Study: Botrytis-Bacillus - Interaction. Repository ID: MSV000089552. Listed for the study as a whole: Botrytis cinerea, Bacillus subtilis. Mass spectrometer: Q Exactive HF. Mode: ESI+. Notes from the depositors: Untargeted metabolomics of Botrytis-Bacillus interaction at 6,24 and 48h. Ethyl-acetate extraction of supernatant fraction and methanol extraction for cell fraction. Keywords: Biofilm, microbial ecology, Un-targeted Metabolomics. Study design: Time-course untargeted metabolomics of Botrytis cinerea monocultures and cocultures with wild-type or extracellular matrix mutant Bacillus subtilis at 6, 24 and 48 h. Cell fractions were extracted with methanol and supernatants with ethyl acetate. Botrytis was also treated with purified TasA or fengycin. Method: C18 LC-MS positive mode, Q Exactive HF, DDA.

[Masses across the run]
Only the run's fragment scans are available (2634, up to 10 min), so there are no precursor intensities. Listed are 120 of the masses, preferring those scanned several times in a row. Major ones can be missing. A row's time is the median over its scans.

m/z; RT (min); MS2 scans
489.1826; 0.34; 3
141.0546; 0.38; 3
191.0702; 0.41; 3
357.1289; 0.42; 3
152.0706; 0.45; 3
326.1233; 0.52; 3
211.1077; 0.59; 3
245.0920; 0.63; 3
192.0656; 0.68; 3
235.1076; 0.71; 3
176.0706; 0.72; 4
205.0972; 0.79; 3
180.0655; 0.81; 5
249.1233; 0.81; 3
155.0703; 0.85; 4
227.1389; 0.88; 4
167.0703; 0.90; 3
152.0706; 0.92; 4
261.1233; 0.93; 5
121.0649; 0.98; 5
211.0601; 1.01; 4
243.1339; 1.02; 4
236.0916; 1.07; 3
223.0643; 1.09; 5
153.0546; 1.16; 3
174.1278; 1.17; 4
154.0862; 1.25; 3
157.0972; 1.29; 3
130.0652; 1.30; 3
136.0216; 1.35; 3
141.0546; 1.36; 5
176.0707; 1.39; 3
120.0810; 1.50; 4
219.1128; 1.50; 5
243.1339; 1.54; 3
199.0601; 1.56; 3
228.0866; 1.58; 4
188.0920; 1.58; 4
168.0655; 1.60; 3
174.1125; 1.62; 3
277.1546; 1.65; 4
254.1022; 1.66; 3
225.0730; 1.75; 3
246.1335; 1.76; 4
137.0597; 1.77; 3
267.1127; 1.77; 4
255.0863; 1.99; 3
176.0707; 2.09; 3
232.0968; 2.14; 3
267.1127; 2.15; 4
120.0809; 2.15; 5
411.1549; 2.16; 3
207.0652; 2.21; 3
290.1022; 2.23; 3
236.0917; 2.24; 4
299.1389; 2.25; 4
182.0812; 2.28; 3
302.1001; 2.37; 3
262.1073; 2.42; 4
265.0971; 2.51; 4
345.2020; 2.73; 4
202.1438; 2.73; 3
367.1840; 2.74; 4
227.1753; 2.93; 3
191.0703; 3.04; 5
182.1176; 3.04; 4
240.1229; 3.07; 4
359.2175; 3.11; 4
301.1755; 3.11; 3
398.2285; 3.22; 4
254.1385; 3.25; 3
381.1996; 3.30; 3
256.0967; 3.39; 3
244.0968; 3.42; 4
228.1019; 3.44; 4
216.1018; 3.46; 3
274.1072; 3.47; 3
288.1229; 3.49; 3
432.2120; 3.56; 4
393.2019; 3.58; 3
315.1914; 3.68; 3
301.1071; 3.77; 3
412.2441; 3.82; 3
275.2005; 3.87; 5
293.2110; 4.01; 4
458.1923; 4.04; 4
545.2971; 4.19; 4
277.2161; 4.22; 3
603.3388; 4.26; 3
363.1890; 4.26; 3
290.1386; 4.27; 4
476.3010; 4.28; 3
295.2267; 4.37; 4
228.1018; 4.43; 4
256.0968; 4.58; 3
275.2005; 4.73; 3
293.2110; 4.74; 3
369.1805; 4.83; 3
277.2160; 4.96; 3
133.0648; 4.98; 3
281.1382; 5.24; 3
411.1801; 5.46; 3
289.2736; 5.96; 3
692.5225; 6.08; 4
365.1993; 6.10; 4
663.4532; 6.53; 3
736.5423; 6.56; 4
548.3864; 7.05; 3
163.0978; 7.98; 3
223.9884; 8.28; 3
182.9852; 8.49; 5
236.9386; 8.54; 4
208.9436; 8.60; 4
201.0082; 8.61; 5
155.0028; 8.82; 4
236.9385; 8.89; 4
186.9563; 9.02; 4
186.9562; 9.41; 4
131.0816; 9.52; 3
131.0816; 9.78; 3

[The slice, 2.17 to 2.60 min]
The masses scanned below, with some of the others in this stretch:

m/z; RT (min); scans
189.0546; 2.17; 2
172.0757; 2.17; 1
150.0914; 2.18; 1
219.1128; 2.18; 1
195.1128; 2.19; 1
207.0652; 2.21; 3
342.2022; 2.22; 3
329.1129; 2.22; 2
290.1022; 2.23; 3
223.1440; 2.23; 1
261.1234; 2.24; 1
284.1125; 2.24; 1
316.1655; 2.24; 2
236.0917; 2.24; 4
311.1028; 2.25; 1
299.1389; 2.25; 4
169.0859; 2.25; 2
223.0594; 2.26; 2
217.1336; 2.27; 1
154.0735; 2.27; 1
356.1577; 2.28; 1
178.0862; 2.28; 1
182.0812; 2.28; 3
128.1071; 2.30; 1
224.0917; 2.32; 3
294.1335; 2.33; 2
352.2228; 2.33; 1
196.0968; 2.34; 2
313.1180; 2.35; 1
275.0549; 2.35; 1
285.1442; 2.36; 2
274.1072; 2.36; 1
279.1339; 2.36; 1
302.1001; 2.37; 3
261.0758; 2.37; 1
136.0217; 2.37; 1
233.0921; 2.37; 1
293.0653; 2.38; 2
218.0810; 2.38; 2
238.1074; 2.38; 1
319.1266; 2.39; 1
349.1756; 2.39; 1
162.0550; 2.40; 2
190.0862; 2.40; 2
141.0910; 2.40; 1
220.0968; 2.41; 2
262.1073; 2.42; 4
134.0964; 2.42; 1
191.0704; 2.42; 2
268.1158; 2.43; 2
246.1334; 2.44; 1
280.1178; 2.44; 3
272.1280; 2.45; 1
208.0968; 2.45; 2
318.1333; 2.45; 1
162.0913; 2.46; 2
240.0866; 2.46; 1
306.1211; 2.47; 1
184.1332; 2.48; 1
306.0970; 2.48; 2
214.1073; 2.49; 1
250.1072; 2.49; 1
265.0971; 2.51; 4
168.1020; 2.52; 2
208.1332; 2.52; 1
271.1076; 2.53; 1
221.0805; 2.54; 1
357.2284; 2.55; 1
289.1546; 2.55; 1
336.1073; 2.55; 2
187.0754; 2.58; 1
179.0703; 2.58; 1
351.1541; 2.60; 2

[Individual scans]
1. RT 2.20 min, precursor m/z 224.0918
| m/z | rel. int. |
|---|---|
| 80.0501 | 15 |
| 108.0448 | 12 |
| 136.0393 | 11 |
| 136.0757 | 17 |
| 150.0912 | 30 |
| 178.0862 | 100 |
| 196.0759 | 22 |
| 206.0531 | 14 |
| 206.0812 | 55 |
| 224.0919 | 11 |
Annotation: Ion C11H14NO4+, likely [M+H]+ of C11H13NO4; structure open. Confidence 0.92.
Assigned peaks: 224.0919: precursor; 206.0812: C11H12NO3+ (H2O lost); 178.0862: C10H12NO2+ (CH2O2 lost); 150.0912: C9H12NO+ (C2H2O3 lost); 136.0757: C8H10NO+ (C3H4O3 lost); 136.0393: C7H6NO2+ (C4H8O2 lost); 108.0448: C6H6NO+ (C5H8O3 lost); 80.0501: C5H6N+ (C6H8O4 lost)

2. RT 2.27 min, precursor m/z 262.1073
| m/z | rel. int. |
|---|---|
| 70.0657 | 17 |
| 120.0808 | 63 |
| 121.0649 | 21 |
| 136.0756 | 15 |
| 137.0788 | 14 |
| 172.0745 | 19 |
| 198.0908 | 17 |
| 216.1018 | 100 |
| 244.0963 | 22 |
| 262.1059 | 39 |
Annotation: Composition C14H16NO4+; not identified further. Confidence 1.00.
Assigned peaks: 262.1059: precursor; 216.1018: C13H14NO2+ (CH2O2 lost); 136.0756: C8H10NO+ (C6H6O3 lost); 121.0649: C8H9O+ (C6H7NO3 lost); 120.0808: C8H10N+ (C6H6O4 lost); 70.0657: C4H8N+ (C10H8O4 lost)

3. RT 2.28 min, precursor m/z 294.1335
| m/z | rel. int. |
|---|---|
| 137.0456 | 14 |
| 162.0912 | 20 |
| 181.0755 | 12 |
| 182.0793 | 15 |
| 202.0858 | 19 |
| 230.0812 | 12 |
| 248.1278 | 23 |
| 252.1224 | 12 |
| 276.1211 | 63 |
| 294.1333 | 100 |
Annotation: Composition C15H20NO5+; not identified further.

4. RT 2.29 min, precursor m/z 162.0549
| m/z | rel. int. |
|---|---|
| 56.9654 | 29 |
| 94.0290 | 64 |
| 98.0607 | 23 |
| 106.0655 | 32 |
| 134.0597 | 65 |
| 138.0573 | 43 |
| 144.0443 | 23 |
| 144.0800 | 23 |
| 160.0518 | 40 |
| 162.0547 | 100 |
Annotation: Ion C9H8NO2+, likely [M+H]+ of C9H7NO2; structure open.

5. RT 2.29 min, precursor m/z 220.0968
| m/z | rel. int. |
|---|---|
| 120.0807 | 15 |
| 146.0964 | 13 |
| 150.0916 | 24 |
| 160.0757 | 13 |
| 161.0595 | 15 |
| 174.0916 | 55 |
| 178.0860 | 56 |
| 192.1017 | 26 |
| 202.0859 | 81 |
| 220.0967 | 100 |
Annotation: Composition C12H14NO3+; not identified further. Confidence 0.99.
Assigned peaks: 220.0967: precursor; 202.0859: C12H12NO2+ (H2O lost); 192.1017: C11H14NO2+ (CO lost); 178.0860: C10H12NO2+ (C2H2O lost); 174.0916: C11H12NO+ (CH2O2 lost); 161.0595: C10H9O2+ (C2H5NO lost); 160.0757: C10H10NO+ (C2H4O2 lost); 150.0916: C9H12NO+ (C3H2O2 lost); 146.0964: C10H12N+ (C2H2O3 lost); 120.0807: C8H10N+ (C4H4O3 lost)

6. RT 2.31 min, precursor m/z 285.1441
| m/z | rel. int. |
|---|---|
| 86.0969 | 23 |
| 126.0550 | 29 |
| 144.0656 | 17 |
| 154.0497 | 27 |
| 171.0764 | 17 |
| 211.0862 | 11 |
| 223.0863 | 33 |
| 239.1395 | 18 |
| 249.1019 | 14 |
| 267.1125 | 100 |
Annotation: Best ion formula, uncertain: C13H21N2O5+.

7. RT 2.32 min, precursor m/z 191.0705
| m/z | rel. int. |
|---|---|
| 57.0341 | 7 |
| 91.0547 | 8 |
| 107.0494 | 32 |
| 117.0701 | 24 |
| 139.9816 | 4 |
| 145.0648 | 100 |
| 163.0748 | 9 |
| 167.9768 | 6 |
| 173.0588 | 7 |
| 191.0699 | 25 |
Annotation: Composition C11H11O3+; not identified further. Confidence 1.00.
Assigned peaks: 191.0699: precursor; 163.0748: C10H11O2+ (CO lost); 145.0648: C10H9O+ (CH2O2 lost); 117.0701: C9H9+ (C2H2O3 lost); 107.0494: C7H7O+ (C4H4O2 lost); 91.0547: C7H7+ (C4H4O3 lost); 57.0341: C3H5O+ (C8H6O2 lost)

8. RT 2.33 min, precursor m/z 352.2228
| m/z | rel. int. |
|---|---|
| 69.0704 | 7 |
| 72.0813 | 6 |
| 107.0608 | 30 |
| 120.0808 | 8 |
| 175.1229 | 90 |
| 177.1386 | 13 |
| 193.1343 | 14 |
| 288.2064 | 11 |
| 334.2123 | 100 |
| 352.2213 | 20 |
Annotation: Ion C18H30N3O4+, likely [M+H]+ of C18H29N3O4; structure open. Confidence 0.89. Class: Carboxylic acids and derivatives.
Assigned peaks: 352.2213: precursor; 193.1343: C11H17N2O+ (C7H13NO3 lost); 177.1386: C11H17N2+ (C7H13NO4 lost); 175.1229: C11H15N2+ (C7H15NO4 lost); 120.0808: C8H10N+; 107.0608: C6H7N2+; 72.0813: C4H10N+; 69.0704: C5H9+

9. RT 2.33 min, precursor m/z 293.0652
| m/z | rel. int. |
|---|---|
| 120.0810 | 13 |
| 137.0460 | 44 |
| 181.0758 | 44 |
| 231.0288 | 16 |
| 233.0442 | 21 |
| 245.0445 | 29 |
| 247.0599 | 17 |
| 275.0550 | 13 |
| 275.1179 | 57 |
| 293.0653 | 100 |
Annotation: Neutral losses: H2O to 275.0550, CH2O2 to 247.0599, C2H4O2 to 233.0442. By mass alone: 137.0460 C5H5N4O+. Formula: undetermined. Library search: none.

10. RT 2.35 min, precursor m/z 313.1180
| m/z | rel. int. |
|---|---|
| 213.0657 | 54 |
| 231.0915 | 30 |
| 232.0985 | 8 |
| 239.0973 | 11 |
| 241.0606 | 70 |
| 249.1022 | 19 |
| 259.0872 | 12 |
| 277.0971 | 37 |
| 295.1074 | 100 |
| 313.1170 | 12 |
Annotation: Ion C17H17N2O4+, likely [M+H]+ of C17H16N2O4; structure open. Confidence 0.88.
Assigned peaks: 313.1170: precursor; 277.0971: C17H13N2O2+ (2 H2O lost); 259.0872: C17H11N2O+ (3 H2O lost); 249.1022: C16H13N2O+ (CH2O2 + H2O lost); 241.0606: C13H9N2O3+ (C4H8O lost); 231.0915: C16H11N2+; 213.0657: C12H9N2O2+ (C5H8O2 lost)

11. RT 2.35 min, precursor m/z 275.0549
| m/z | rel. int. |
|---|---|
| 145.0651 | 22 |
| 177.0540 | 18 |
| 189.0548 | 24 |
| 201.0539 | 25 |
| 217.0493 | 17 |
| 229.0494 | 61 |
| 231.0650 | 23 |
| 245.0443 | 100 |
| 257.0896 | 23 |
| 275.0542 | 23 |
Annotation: Ion C14H11O6+, likely [M+H]+ of C14H10O6; structure open. Confidence 0.74.
Assigned peaks: 275.0542: precursor; 245.0443: C13H9O5+ (CH2O lost); 231.0650: C13H11O4+ (CO2 lost); 229.0494: C13H9O4+ (CH2O2 lost); 217.0493: C12H9O4+ (C2H2O2 lost); 189.0548: C11H9O3+ (C3H2O3 lost); 145.0651: C10H9O+ (C4H2O5 lost)

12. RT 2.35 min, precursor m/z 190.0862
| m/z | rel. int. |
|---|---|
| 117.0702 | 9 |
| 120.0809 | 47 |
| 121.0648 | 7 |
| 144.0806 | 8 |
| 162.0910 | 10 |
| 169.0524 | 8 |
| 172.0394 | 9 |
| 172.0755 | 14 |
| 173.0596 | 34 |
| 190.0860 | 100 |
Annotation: Composition C11H12NO2+; not identified further. Confidence 0.99.
Assigned peaks: 190.0860: precursor; 173.0596: C11H9O2+ (NH3 lost); 172.0755: C11H10NO+ (H2O lost); 162.0910: C10H12NO+ (CO lost); 144.0806: C10H10N+ (CH2O2 lost); 121.0648: C8H9O+ (C3H3NO lost); 120.0809: C8H10N+ (C3H2O2 lost); 117.0702: C9H9+ (C2H3NO2 lost)

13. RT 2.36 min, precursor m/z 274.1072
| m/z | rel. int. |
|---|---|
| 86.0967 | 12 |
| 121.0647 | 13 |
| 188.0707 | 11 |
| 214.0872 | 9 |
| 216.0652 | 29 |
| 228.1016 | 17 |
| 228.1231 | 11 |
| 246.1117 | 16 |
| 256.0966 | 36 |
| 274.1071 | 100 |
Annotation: Composition C15H16NO4+; not identified further. Confidence 0.94.
Structure candidates for C15H15NO4 [M+H]+, most likely first: CC(=O)CCc1c(C)nc2ccc(C(=O)O)cc2c1O, p=11%; other, p=89%
Assigned peaks: 274.1071: precursor; 256.0966: C15H14NO3+ (H2O lost); 228.1016: C14H14NO2+ (CH2O2 lost); 216.0652: C12H10NO3+ (C3H6O lost); 214.0872: C13H12NO2+ (C2H4O2 lost); 188.0707: C11H10NO2+ (C4H6O2 lost); 121.0647: C8H9O+ (C7H7NO3 lost)

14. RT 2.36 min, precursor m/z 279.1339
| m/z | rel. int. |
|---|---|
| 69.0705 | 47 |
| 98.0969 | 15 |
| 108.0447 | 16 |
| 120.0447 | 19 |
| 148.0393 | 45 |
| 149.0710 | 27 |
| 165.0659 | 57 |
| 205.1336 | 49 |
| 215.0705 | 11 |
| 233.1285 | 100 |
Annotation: Composition C14H19N2O4+; not identified further. Confidence 0.99. Class: Carboxylic acids and derivatives.
Assigned peaks: 233.1285: C13H17N2O2+ (CH2O2 lost); 215.0705: C13H11O3+; 205.1336: C12H17N2O+ (C2H2O3 lost); 165.0659: C8H9N2O2+ (C6H10O2 lost); 149.0710: C8H9N2O+ (C6H10O3 lost); 148.0393: C8H6NO2+ (C6H13NO2 lost); 120.0447: C7H6NO+ (C7H13NO3 lost); 108.0447: C6H6NO+ (C8H13NO3 lost); 98.0969: C6H12N+ (C8H7NO4 lost); 69.0705: C5H9+

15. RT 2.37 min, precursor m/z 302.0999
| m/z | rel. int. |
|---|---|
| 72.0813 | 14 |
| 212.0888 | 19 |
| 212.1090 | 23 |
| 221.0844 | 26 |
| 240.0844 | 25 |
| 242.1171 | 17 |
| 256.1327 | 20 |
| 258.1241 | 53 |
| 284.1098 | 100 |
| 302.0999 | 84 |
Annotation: Best ion formula, uncertain: C14H17NNaO5+. This scan alone may not settle the call.

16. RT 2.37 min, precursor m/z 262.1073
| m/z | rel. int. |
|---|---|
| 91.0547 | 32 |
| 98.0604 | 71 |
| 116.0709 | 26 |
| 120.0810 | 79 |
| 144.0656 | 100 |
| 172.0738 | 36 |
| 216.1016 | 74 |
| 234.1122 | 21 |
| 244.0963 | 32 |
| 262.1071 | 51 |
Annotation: Composition C14H16NO4+; not identified further. Confidence 1.00.
Assigned peaks: 262.1071: precursor; 234.1122: C13H16NO3+ (CO lost); 216.1016: C13H14NO2+ (CH2O2 lost); 144.0656: C6H10NO3+ (C8H6O lost); 120.0810: C8H10N+ (C6H6O4 lost); 116.0709: C5H10NO2+ (C9H6O2 lost); 98.0604: C5H8NO+ (C9H8O3 lost); 91.0547: C7H7+ (C7H9NO4 lost)

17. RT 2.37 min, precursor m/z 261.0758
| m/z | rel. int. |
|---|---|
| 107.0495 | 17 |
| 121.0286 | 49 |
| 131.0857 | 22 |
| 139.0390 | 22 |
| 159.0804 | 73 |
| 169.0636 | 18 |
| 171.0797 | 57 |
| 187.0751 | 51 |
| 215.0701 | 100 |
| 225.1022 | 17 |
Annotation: Composition C14H13O5+; not identified further. Confidence 1.00.
Assigned peaks: 215.0701: C13H11O3+ (CH2O2 lost); 187.0751: C12H11O2+ (C2H2O3 lost); 159.0804: C11H11O+ (C3H2O4 lost); 139.0390: C7H7O3+ (C7H6O2 lost); 131.0857: C10H11+ (C4H2O5 lost); 121.0286: C7H5O2+ (C7H8O3 lost); 107.0495: C7H7O+ (C7H6O4 lost)

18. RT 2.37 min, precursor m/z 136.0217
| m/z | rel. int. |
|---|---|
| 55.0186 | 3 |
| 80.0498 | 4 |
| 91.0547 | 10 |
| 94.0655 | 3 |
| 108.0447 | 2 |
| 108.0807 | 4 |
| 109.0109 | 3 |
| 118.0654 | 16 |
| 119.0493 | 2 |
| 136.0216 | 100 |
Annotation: Best ion formula, uncertain: C7H6NS+.

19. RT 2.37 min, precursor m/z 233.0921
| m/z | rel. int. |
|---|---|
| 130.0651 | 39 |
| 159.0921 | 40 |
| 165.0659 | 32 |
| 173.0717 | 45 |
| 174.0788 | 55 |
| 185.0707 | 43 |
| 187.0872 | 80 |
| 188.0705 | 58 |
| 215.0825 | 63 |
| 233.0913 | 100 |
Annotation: Ion C12H13N2O3+, likely [M+H]+ of C12H12N2O3; structure open. Confidence 0.82.
Assigned peaks: 233.0913: precursor; 215.0825: C12H11N2O2+ (H2O lost); 188.0705: C11H10NO2+ (CH3NO lost); 187.0872: C11H11N2O+ (CH2O2 lost); 185.0707: C11H9N2O+ (CH4O2 lost); 174.0788: C10H10N2O+•; 173.0717: C10H9N2O+ (C2H4O2 lost); 165.0659: C8H9N2O2+ (C4H4O lost); 159.0921: C10H11N2+ (C2H2O3 lost); 130.0651: C9H8N+ (C3H5NO3 lost)

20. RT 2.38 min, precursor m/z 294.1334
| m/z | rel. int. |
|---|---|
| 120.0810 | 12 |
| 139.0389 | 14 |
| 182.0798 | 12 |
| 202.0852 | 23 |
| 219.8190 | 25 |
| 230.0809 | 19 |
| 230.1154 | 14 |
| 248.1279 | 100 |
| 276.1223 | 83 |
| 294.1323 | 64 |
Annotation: Neutral losses: CH2O2 to 248.1279. By mass alone: 139.0389 C7H7O3+, 120.0810 C8H10N+. Formula: undetermined. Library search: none.

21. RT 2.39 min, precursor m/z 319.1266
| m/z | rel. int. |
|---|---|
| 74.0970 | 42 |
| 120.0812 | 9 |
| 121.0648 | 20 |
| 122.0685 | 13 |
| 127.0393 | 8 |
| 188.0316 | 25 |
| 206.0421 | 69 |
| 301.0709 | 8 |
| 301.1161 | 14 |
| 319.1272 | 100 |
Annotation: Neutral losses: H2O to 301.1161. By mass alone: 127.0393 C6H7O3+, 121.0648 C8H9O+, 120.0812 C8H10N+, 74.0970 C4H12N+. Formula: undetermined. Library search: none.

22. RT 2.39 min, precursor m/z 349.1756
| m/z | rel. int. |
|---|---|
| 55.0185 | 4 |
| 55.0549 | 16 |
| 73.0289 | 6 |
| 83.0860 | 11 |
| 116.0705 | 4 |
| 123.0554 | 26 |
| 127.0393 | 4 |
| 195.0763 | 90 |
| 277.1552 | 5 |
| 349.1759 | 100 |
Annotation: Best ion formula, uncertain: C18H25N2O5+. Confidence 0.83.
Assigned peaks: 349.1759: precursor; 277.1552: C15H21N2O3+ (C3H4O2 lost); 195.0763: C9H11N2O3+ (C9H14O2 lost); 127.0393: C6H7O3+; 123.0554: C6H7N2O+; 116.0705: C5H10NO2+; 83.0860: C6H11+; 73.0289: C3H5O2+; 55.0549: C4H7+; 55.0185: C3H3O+

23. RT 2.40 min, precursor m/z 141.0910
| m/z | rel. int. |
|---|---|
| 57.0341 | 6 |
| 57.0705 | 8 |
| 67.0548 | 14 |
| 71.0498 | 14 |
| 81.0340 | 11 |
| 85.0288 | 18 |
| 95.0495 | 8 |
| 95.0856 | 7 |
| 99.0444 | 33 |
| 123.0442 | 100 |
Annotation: Ion C8H13O2+, likely [M+H]+ of C8H12O2; structure open.

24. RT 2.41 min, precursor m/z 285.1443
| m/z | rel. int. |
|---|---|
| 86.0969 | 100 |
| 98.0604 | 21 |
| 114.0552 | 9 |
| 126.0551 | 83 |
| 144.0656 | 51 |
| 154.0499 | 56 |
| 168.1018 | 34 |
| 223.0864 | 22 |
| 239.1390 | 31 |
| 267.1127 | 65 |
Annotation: Best ion formula, uncertain: C13H21N2O5+. Confidence 0.55.
Structure candidates for C13H20N2O5 [M+H]+, most likely first: CCC(C)C(NC(=O)CCN1C(=O)CCC1=O)C(=O)O, p=6%; CCC(C)C(NC(=O)C(C)N1C(=O)CCC1=O)C(=O)O, p=4%; other, p=90%
Assigned peaks: 239.1390: C12H19N2O3+ (CH2O2 lost); 168.1018: C9H14NO2+ (C4H7NO3 lost); 154.0499: C7H8NO3+ (C6H13NO2 lost); 144.0656: C6H10NO3+ (C7H11NO2 lost); 126.0551: C6H8NO2+ (C7H13NO3 lost); 114.0552: C5H8NO2+ (C8H13NO3 lost); 98.0604: C5H8NO+ (C8H13NO4 lost); 86.0969: C5H12N+ (C8H9NO5 lost)

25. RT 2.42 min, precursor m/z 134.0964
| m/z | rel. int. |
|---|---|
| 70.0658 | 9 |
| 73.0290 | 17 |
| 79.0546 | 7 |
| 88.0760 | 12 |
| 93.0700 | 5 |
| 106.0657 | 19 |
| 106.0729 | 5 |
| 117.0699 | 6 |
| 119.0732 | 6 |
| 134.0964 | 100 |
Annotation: Composition C9H12N+; not identified further. Confidence 1.00.
Structure candidates, most likely first: Cathine, CC(N)C(O)c1ccccc1 as [M+H-H2O]+, p=14%; 1,2,3,4-Tetrahydroquinoline, c1ccc2c(c1)CCCN2 as [M+H]+, p=5%; 3-methyl-2,3-dihydro-1H-indole, CC1CNc2ccccc21 as [M+H]+, p=5%; 2-Methylindoline, CC1Cc2ccccc2N1 as [M+H]+, p=4%; other, p=72%
Assigned peaks: 134.0964: precursor; 119.0732: C8H9N+•; 117.0699: C9H9+ (NH3 lost); 106.0657: C7H8N+ (C2H4 lost); 93.0700: C7H9+ (C2H3N lost); 79.0546: C6H7+ (C3H5N lost); 70.0658: C4H8N+ (C5H4 lost)

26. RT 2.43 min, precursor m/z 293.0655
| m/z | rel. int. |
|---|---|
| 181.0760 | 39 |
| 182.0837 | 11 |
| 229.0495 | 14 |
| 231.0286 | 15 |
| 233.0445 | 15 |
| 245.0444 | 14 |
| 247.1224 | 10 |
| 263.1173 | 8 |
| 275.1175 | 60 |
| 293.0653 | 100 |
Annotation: Neutral losses: C2H4O2 to 233.0445, CH2O2 + H2O to 229.0495. Formula: undetermined. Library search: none.

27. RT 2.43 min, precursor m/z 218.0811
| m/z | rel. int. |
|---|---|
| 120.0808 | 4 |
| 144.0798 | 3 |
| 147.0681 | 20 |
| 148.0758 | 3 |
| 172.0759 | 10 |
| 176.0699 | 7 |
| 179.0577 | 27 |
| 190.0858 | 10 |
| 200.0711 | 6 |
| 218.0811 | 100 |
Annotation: Composition C12H12NO3+; not identified further. Confidence 0.99.
Structure candidates for C12H11NO3 [M+H]+, most likely first: 1-(2-oxo-3,4-dihydro-1H-quinolin-6-yl)propane-1,2-dione, CC(=O)C(=O)c1ccc2c(c1)CCC(=O)N2, p=34%; 1-(1-methyl-2-oxo-3H-indol-5-yl)propane-1,2-dione, CC(=O)C(=O)c1ccc2c(c1)CC(=O)N2C, p=26%; other, p=40%
Assigned peaks: 218.0811: precursor; 200.0711: C12H10NO2+ (H2O lost); 190.0858: C11H12NO2+ (CO lost); 179.0577: C9H9NO3+•; 172.0759: C11H10NO+ (CH2O2 lost); 148.0758: C9H10NO+ (C3H2O2 lost); 147.0681: C9H9NO+•; 120.0808: C8H10N+ (C4H2O3 lost)

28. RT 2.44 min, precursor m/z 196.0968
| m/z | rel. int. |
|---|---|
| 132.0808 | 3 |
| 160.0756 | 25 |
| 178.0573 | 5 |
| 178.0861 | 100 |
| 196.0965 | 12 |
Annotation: Ion C10H14NO3+, likely [M+H]+ of C10H13NO3; structure open. Confidence 0.81.
Structure candidates for C10H13NO3 [M+H]+, most likely first: CCCNc1c(O)cccc1C(=O)O, p=10%; 2-(4-hydroxyanilino)butanoic acid, CCC(Nc1ccc(O)cc1)C(=O)O, p=4%; other, p=86%
Assigned peaks: 196.0965: precursor; 178.0861: C10H12NO2+ (H2O lost); 160.0756: C10H10NO+ (2 H2O lost)

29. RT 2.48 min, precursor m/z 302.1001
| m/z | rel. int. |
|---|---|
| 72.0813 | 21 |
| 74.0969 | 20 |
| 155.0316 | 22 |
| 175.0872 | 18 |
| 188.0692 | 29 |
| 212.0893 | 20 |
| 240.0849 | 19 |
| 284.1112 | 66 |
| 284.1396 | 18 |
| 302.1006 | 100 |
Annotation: Best ion formula, uncertain: C14H17NNaO5+. This scan alone may not settle the call.

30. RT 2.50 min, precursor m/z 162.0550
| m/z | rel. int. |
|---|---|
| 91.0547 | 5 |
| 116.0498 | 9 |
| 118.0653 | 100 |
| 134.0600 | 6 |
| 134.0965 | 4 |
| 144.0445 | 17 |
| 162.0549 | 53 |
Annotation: Putatively Indole-3-carboxylic acid (C9H7NO2, [M+H]+): O=C(O)c1c[nH]c2ccccc12. Belongs to Organoheterocyclic compounds / Indoles and derivatives.
Assigned peaks: 162.0549: precursor; 144.0445: C9H6NO+ (H2O lost); 134.0600: C8H8NO+ (CO lost); 118.0653: C8H8N+ (CO2 lost); 116.0498: C8H6N+ (CH2O2 lost); 91.0547: C7H7+ (C2HNO2 lost)

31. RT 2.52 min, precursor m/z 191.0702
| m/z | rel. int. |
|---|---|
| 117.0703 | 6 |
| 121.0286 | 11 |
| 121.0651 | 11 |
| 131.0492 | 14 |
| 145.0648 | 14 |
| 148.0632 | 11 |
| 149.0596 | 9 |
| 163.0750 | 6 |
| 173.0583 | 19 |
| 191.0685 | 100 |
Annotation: Neutral losses: CO to 163.0750, C2H2O to 149.0596, CH2O2 to 145.0648, C2H4O2 to 131.0492. By mass alone: 145.0648 C10H9O+, 131.0492 C9H7O+, 121.0651 C8H9O+, 117.0703 C9H9+. Formula: undetermined. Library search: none.

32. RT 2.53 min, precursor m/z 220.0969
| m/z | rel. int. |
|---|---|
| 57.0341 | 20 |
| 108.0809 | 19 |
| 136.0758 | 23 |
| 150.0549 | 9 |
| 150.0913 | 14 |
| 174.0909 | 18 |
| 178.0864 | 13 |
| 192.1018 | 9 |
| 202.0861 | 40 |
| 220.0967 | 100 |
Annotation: Composition C12H14NO3+; not identified further. Confidence 1.00.
Assigned peaks: 220.0967: precursor; 202.0861: C12H12NO2+ (H2O lost); 192.1018: C11H14NO2+ (CO lost); 178.0864: C10H12NO2+ (C2H2O lost); 174.0909: C11H12NO+ (CH2O2 lost); 150.0913: C9H12NO+ (C3H2O2 lost); 150.0549: C8H8NO2+ (C4H6O lost); 136.0758: C8H10NO+ (C4H4O2 lost); 108.0809: C7H10N+ (C5H4O3 lost); 57.0341: C3H5O+ (C9H9NO2 lost)

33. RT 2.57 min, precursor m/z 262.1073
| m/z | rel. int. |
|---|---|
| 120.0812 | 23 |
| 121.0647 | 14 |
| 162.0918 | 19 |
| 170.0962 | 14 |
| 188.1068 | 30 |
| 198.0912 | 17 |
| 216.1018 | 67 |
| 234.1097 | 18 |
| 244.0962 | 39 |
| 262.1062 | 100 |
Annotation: Neutral losses: CH2O2 to 216.1018, CH2O2 + H2O to 198.0912, C2H2O3 to 188.1068. By mass alone: 121.0647 C8H9O+, 120.0812 C8H10N+. Commonly read as 120.0812 (phenylalanine immonium), though other structures fit. Formula: undetermined. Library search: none.

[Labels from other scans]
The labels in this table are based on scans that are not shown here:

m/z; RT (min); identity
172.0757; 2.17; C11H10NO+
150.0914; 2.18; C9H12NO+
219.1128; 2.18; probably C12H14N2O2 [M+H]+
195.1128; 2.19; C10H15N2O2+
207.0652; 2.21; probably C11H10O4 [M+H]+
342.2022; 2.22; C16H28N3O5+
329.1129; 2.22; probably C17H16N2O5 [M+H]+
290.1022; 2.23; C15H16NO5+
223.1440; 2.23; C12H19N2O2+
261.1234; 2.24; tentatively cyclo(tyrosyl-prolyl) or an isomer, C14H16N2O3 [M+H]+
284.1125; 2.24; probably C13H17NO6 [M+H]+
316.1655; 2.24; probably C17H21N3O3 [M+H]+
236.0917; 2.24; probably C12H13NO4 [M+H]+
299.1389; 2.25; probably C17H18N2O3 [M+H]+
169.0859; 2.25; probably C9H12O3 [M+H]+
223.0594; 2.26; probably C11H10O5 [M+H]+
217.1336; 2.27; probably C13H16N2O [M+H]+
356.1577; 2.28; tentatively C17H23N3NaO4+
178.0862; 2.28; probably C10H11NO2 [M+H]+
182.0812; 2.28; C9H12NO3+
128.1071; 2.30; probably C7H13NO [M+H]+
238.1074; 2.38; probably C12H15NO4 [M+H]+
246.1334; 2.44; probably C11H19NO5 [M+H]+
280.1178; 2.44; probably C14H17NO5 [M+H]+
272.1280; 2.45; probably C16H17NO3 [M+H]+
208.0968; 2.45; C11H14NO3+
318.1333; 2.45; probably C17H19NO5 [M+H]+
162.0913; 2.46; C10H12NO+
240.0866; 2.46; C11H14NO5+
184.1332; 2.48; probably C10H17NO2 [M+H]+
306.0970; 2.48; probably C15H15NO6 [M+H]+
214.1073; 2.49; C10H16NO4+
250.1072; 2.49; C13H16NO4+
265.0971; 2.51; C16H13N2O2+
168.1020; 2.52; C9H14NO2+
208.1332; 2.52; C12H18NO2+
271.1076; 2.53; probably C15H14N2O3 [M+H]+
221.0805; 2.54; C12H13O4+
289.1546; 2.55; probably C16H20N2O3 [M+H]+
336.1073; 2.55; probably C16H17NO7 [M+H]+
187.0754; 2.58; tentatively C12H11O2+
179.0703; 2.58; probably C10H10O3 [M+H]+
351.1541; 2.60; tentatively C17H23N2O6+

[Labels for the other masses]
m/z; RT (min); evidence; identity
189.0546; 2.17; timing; probably [M+H-H2O]+ of the molecule that gives 207.0652 (C11H10O4)
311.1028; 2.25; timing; probably [M+H-H2O]+ of the molecule that gives 329.1129 (C17H16N2O5)
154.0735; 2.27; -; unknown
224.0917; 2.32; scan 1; probably C11H13NO4 [M+H]+
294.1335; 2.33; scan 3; probably C15H20NO5+
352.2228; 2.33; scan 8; probably C18H29N3O4 [M+H]+
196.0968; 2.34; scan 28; probably C10H13NO3 [M+H]+
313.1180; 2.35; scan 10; probably C17H16N2O4 [M+H]+
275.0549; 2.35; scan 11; probably C14H10O6 [M+H]+
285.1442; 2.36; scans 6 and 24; tentatively C13H21N2O5+
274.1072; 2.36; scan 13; C15H16NO4+
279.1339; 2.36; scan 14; C14H19N2O4+
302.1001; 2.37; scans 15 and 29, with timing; probably [M+Na]+ of the molecule that gives 280.1178 (C14H17NO5)
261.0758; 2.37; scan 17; C14H13O5+
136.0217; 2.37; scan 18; tentatively C7H6NS+
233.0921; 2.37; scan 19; probably C12H12N2O3 [M+H]+
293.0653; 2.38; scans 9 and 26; unknown
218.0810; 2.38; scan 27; C12H12NO3+
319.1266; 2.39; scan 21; unknown
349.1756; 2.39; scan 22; tentatively C18H25N2O5+
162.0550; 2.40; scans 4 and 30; putatively Indole-3-carboxylic acid, C9H7NO2 [M+H]+
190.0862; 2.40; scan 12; C11H12NO2+
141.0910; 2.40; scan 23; probably C8H12O2 [M+H]+
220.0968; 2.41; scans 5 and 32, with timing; probably [M+H-H2O]+ of the molecule that gives 238.1074 (C12H15NO4)
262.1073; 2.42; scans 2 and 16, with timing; probably [M+H-H2O]+ of the molecule that gives 280.1178 (C14H17NO5)
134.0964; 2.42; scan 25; C9H12N+
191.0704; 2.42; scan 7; C11H11O3+
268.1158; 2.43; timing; probably [M+Na]+ of the molecule that gives 246.1334 (C11H19NO5)
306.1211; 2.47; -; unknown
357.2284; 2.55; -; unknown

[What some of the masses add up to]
- At 2.21 min, 2 masses probably come from one molecule, C11H10O4: 207.0652 [M+H]+ and 189.0546 [M+H-H2O]+.
- At 2.22 min, 2 masses probably come from one molecule, C17H16N2O5: 329.1129 [M+H]+ and 311.1028 [M+H-H2O]+.
- At 2.38 min, 2 masses probably come from one molecule, C12H15NO4: 238.1074 [M+H]+ and 220.0968 [M+H-H2O]+.
- At 2.44 min, 2 masses probably come from one molecule, C11H19NO5: 246.1334 [M+H]+ and 268.1158 [M+Na]+.
- At 2.44 min, 3 masses probably come from one molecule, C14H17NO5: 280.1178 [M+H]+, 302.1001 [M+Na]+ and 262.1073 [M+H-H2O]+.